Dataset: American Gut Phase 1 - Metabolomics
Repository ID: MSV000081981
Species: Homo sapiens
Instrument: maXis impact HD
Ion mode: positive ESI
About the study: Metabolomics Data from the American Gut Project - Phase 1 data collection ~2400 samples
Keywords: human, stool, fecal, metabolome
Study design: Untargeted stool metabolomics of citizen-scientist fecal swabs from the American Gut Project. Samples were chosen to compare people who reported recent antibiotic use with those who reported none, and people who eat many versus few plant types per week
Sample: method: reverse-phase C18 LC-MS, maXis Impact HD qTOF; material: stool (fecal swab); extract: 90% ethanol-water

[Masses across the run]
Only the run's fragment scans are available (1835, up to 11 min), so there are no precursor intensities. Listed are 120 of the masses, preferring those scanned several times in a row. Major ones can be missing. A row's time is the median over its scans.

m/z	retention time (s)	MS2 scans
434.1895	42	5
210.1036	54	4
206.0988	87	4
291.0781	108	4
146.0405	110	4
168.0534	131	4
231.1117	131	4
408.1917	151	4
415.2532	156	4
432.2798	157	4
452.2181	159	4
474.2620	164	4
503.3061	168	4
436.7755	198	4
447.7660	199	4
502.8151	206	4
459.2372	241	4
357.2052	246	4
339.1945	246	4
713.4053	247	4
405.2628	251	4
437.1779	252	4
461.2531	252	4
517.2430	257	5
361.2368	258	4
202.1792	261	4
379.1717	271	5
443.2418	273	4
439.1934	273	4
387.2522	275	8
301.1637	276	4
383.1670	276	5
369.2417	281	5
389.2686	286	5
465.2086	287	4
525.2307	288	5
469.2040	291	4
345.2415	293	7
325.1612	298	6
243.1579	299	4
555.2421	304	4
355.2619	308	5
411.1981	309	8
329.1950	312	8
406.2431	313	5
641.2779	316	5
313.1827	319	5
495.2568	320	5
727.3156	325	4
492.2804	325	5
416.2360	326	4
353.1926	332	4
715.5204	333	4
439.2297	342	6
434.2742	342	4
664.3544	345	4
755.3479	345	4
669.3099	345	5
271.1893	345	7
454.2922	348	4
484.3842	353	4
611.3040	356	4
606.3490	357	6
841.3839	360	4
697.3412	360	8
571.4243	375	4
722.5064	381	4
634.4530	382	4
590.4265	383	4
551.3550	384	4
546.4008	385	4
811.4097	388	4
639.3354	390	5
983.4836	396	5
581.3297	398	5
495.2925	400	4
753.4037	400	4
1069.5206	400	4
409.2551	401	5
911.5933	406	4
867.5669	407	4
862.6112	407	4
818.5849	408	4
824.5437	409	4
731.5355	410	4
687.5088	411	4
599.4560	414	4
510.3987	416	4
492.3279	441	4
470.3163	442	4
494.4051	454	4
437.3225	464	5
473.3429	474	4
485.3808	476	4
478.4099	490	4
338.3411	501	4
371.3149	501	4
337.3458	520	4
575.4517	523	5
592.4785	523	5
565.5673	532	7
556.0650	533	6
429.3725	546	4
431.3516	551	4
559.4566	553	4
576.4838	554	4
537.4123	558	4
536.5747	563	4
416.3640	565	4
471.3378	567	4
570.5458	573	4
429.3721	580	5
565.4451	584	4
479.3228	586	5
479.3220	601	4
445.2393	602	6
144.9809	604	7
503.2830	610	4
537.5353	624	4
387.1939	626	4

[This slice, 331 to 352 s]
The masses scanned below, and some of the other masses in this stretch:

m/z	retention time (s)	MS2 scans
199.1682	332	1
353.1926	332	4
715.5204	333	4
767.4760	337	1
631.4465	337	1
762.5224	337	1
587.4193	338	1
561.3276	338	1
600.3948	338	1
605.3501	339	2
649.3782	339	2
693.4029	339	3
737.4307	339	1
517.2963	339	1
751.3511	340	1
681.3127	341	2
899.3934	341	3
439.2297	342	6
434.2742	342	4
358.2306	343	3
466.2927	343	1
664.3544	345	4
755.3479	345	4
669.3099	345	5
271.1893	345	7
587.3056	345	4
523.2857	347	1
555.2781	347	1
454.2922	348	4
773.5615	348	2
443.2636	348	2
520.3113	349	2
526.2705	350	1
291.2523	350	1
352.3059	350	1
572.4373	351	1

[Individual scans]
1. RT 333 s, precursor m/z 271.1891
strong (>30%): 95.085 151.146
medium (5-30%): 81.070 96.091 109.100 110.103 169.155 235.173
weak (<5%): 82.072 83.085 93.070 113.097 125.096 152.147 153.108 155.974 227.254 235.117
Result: Composition C15H27O4+; not identified further. A better scan would help confirm this.

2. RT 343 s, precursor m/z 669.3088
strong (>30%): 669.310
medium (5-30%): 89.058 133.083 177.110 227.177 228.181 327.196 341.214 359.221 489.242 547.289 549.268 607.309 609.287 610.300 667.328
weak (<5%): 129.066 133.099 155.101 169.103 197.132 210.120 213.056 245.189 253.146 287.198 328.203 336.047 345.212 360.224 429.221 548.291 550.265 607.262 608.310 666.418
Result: Tentative composition C31H50NaO14+. Estimated probability 0.71.
Peaks:
- 197.132 C15H17+
- 245.189 C17H25O+
- 287.198 C17H28NaO2+
- 327.196 C21H27O3+
- 328.203 C21H28O3+•
- 360.224 C20H33NaO4+•
- 489.242 C25H38NaO8+
- 607.309 C30H48NaO11+ (loss of CH2O3)
- 609.287 C29H46NaO12+ (loss of C2H4O2)
- 610.300 C31H46O12+•
- 669.310 precursor

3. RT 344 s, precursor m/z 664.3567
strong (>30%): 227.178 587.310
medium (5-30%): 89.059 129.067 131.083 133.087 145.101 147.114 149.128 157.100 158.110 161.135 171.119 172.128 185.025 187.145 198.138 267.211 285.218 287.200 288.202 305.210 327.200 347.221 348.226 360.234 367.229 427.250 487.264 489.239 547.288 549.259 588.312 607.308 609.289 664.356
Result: Tentative composition C31H54NO14+. Another ion of the same compound would help confirm this. Estimated probability 0.58.
Peaks:
- 89.059 C4H9O2+
- 145.101 C11H13+
- 227.178 C17H23+
- 267.211 C20H27+
- 287.200 C19H27O2+
- 305.210 C19H29O3+
- 327.200 C14H31O8+
- 347.221 C21H31O4+
- 547.288 C30H43O9+
- 664.356 precursor

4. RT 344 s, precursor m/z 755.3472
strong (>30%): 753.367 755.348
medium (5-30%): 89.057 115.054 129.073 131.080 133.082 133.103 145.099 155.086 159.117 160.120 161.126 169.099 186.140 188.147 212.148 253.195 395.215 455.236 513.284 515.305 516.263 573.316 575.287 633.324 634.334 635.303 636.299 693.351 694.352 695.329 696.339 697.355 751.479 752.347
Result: Tentative composition C35H56NaO16+. Another ion of the same compound would help confirm this.

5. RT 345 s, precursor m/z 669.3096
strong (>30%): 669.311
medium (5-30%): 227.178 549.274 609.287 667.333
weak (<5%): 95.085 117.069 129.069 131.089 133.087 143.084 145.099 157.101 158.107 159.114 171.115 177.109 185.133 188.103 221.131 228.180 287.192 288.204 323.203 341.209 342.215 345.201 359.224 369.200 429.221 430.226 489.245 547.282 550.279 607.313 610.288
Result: Tentative composition C31H50NaO14+. Estimated probability 0.71.
Peaks:
- 95.085 C7H11+
- 117.069 C9H9+
- 129.069 C10H9+
- 157.101 C12H13+
- 185.133 C14H17+
- 221.131 C17H17+
- 227.178 C17H23+
- 429.221 C23H34NaO6+
- 489.245 C25H38NaO8+
- 609.287 C29H46NaO12+ (loss of C2H4O2)
- 669.311 precursor

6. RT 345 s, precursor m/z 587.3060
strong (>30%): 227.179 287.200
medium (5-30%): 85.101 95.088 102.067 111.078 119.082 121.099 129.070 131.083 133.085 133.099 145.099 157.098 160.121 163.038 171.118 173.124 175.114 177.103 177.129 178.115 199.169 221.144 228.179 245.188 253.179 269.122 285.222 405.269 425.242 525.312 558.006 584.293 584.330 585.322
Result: Tentative composition C29H47O12+. Estimated probability 0.76.
Peaks:
- 85.101 C6H13+
- 129.070 C10H9+
- 133.085 C6H13O3+
- 163.038 C9H7O3+
- 199.169 C12H23O2+
- 227.179 C17H23+
- 245.188 C17H25O+
- 253.179 C15H25O3+
- 269.122 C10H21O8+
- 285.222 C20H29O+
- 287.200 C19H27O2+

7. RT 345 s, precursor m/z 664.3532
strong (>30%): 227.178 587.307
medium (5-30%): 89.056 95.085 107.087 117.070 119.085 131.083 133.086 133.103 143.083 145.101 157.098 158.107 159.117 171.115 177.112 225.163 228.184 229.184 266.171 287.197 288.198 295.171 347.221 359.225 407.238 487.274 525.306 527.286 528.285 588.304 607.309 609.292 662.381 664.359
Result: Tentative composition C31H54NO14+. Another ion of the same compound would help confirm this. Estimated probability 0.78.
Peaks:
- 95.085 C7H11+
- 117.070 C9H9+
- 119.085 C9H11+
- 133.086 C6H13O3+
- 145.101 C11H13+
- 159.117 C12H15+
- 225.163 C17H21+
- 227.178 C17H23+
- 347.221 C21H31O4+
- 487.274 C21H43O12+
- 525.306 C28H45O9+
- 527.286 C27H43O10+
- 587.307 C29H47O12+ (loss of C2H7NO2)
- 588.304 C28H46NO12+ (loss of C3H8O2)
- 664.359 precursor

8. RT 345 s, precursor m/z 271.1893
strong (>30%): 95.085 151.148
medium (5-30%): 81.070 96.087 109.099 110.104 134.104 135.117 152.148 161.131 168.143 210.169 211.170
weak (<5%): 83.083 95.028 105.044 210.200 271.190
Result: Tentative composition C15H27O4+. A better scan would help confirm this. Estimated probability 0.81.
Peaks:
- 81.070 C6H9+
- 95.085 C7H11+
- 135.117 C10H15+
- 151.148 C11H19+
- 271.190 precursor

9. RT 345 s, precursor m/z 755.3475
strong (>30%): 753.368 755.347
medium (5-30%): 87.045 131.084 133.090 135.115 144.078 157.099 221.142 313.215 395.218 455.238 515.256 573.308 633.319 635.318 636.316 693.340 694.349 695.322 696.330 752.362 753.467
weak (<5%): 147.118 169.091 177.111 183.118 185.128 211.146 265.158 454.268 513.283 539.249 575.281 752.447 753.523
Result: Tentative composition C35H56NaO16+. Another ion of the same compound would help confirm this.

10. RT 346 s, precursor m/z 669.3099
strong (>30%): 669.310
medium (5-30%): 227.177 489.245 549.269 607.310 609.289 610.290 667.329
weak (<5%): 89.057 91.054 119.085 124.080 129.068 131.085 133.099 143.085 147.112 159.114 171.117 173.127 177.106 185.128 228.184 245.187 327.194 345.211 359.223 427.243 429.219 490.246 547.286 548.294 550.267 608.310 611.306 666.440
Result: Tentative composition C31H50NaO14+. Estimated probability 0.71.
Peaks:
- 91.054 C7H7+
- 119.085 C9H11+
- 131.085 C10H11+
- 143.085 C11H11+
- 171.117 C13H15+
- 245.187 C15H26NaO+
- 359.223 C22H31O4+
- 427.243 C24H36NaO5+
- 489.245 C25H38NaO8+
- 547.286 C28H44NaO9+
- 607.310 C30H48NaO11+ (loss of CH2O3)
- 669.310 precursor

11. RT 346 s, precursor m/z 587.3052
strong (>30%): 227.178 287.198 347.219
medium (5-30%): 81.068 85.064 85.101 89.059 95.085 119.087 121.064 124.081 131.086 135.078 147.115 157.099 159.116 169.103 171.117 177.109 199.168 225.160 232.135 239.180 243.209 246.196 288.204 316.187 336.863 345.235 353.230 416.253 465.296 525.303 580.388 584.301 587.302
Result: Tentative composition C29H47O12+. A better scan would help confirm this. Estimated probability 0.74.
Peaks:
- 85.064 C5H9O+
- 85.101 C6H13+
- 89.059 C4H9O2+
- 95.085 C7H11+
- 121.064 C8H9O+
- 131.086 C10H11+
- 159.116 C12H15+
- 171.117 C13H15+
- 227.178 C17H23+
- 239.180 C18H23+
- 243.209 C18H27+
- 246.196 C17H26O+•
- 347.219 C21H31O4+
- 353.230 C20H33O5+
- 525.303 C28H45O9+ (loss of CH2O3)
- 587.302 precursor

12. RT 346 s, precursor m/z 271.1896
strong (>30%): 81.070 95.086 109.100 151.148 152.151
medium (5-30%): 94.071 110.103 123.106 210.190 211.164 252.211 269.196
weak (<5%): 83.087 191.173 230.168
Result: Tentative composition C15H27O4+. A better scan would help confirm this. Estimated probability 0.86.
Peaks:
- 81.070 C6H9+
- 95.086 C7H11+
- 151.148 C11H19+

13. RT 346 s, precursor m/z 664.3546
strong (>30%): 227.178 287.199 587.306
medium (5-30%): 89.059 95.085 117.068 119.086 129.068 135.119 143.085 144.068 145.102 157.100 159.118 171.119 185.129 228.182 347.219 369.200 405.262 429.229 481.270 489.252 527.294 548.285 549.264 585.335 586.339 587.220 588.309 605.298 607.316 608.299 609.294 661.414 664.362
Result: Tentative composition C31H54NO14+. Another ion of the same compound would help confirm this. Estimated probability 0.74.
Peaks:
- 89.059 C4H9O2+
- 95.085 C7H11+
- 119.086 C9H11+
- 143.085 C11H11+
- 145.102 C11H13+
- 227.178 C17H23+
- 287.199 C19H27O2+
- 347.219 C21H31O4+
- 405.262 C24H37O5+
- 489.252 C20H41O13+
- 548.285 C29H42NO9+
- 587.306 C29H47O12+ (loss of C2H7NO2)
- 607.316 C28H49NO13+•
- 608.299 C28H48O14+•

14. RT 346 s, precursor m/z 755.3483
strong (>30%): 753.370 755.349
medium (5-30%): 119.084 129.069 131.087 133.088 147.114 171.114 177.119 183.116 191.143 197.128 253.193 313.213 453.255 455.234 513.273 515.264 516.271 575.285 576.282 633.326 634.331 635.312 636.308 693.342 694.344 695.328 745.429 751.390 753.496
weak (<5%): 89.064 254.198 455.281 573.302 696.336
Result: Tentative composition C35H56NaO16+. Another ion of the same compound would help confirm this.

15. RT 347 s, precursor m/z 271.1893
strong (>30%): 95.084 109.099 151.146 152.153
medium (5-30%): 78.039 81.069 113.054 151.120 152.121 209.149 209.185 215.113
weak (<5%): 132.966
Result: Tentative composition C15H27O4+. A better scan would help confirm this. Much of the strong signal is not assigned to this ion.

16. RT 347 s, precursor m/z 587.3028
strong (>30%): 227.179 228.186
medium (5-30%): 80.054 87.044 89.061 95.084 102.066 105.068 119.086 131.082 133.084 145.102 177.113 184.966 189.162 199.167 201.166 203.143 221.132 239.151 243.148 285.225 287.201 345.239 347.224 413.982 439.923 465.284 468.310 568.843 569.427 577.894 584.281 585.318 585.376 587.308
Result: Tentative composition C29H47O12+. A better scan would help confirm this. Estimated probability 0.74.
Peaks:
- 87.044 C4H7O2+
- 119.086 C9H11+
- 145.102 C11H13+
- 203.143 C14H19O+
- 221.132 C17H17+
- 227.179 C17H23+
- 228.186 C17H24+•
- 287.201 C19H27O2+
- 465.284 C26H41O7+
- 587.308 precursor

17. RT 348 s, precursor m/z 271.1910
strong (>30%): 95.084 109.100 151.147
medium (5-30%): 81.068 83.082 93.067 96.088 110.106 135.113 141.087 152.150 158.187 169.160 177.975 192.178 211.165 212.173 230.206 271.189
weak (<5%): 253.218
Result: Tentative composition C15H27O4+. A better scan would help confirm this.

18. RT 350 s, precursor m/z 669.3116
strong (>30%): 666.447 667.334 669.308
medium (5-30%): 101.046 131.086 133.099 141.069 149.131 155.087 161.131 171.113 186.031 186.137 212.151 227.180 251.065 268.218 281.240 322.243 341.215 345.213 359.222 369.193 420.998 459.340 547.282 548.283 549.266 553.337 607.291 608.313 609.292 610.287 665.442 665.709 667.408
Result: Tentative composition C31H50NaO14+. A better scan would help confirm this.

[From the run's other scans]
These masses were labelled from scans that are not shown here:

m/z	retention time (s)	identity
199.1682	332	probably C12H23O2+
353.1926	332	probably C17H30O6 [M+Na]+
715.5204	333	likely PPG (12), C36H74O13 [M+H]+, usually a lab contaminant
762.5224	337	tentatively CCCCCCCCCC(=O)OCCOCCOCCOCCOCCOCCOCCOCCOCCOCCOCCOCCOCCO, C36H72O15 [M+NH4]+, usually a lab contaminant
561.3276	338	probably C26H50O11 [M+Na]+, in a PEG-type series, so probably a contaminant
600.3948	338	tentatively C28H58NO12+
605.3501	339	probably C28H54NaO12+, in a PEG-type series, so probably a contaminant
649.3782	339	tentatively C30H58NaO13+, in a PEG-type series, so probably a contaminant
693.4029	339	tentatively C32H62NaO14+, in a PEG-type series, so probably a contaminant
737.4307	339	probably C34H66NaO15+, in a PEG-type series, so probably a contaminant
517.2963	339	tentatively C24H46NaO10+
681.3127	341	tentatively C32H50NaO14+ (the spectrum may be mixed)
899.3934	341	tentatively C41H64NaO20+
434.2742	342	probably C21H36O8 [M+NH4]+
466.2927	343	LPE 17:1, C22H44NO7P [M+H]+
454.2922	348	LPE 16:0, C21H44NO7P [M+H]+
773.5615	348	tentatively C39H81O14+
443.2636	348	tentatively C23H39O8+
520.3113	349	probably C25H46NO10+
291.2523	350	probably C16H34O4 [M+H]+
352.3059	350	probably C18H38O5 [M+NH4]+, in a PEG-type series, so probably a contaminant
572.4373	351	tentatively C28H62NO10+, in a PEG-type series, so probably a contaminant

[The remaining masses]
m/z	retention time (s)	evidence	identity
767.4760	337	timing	probably [M+Na]+ of the molecule that gives 762.5224 (C36H72O15), usually a lab contaminant
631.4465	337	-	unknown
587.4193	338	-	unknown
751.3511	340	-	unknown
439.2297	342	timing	probably [M+Na]+ of the molecule that gives 434.2742 (C21H36O8)
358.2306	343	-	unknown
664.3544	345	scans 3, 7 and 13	tentatively C31H54NO14+
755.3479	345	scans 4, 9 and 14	tentatively C35H56NaO16+
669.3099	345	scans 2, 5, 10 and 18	tentatively C31H50NaO14+
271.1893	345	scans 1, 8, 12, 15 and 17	probably C15H27O4+
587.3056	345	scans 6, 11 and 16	tentatively C29H47O12+
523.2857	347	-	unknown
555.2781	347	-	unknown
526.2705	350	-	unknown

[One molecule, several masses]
- At 337 s, 2 masses probably come from one molecule, tentatively CCCCCCCCCC(=O)OCCOCCOCCOCCOCCOCCOCCOCCOCCOCCOCCOCCOCCO (C36H72O15), usually a lab contaminant: 762.5224 [M+NH4]+ and 767.4760 [M+Na]+.
- At 342 s, 2 masses probably come from one molecule, C21H36O8: 434.2742 [M+NH4]+ and 439.2297 [M+Na]+.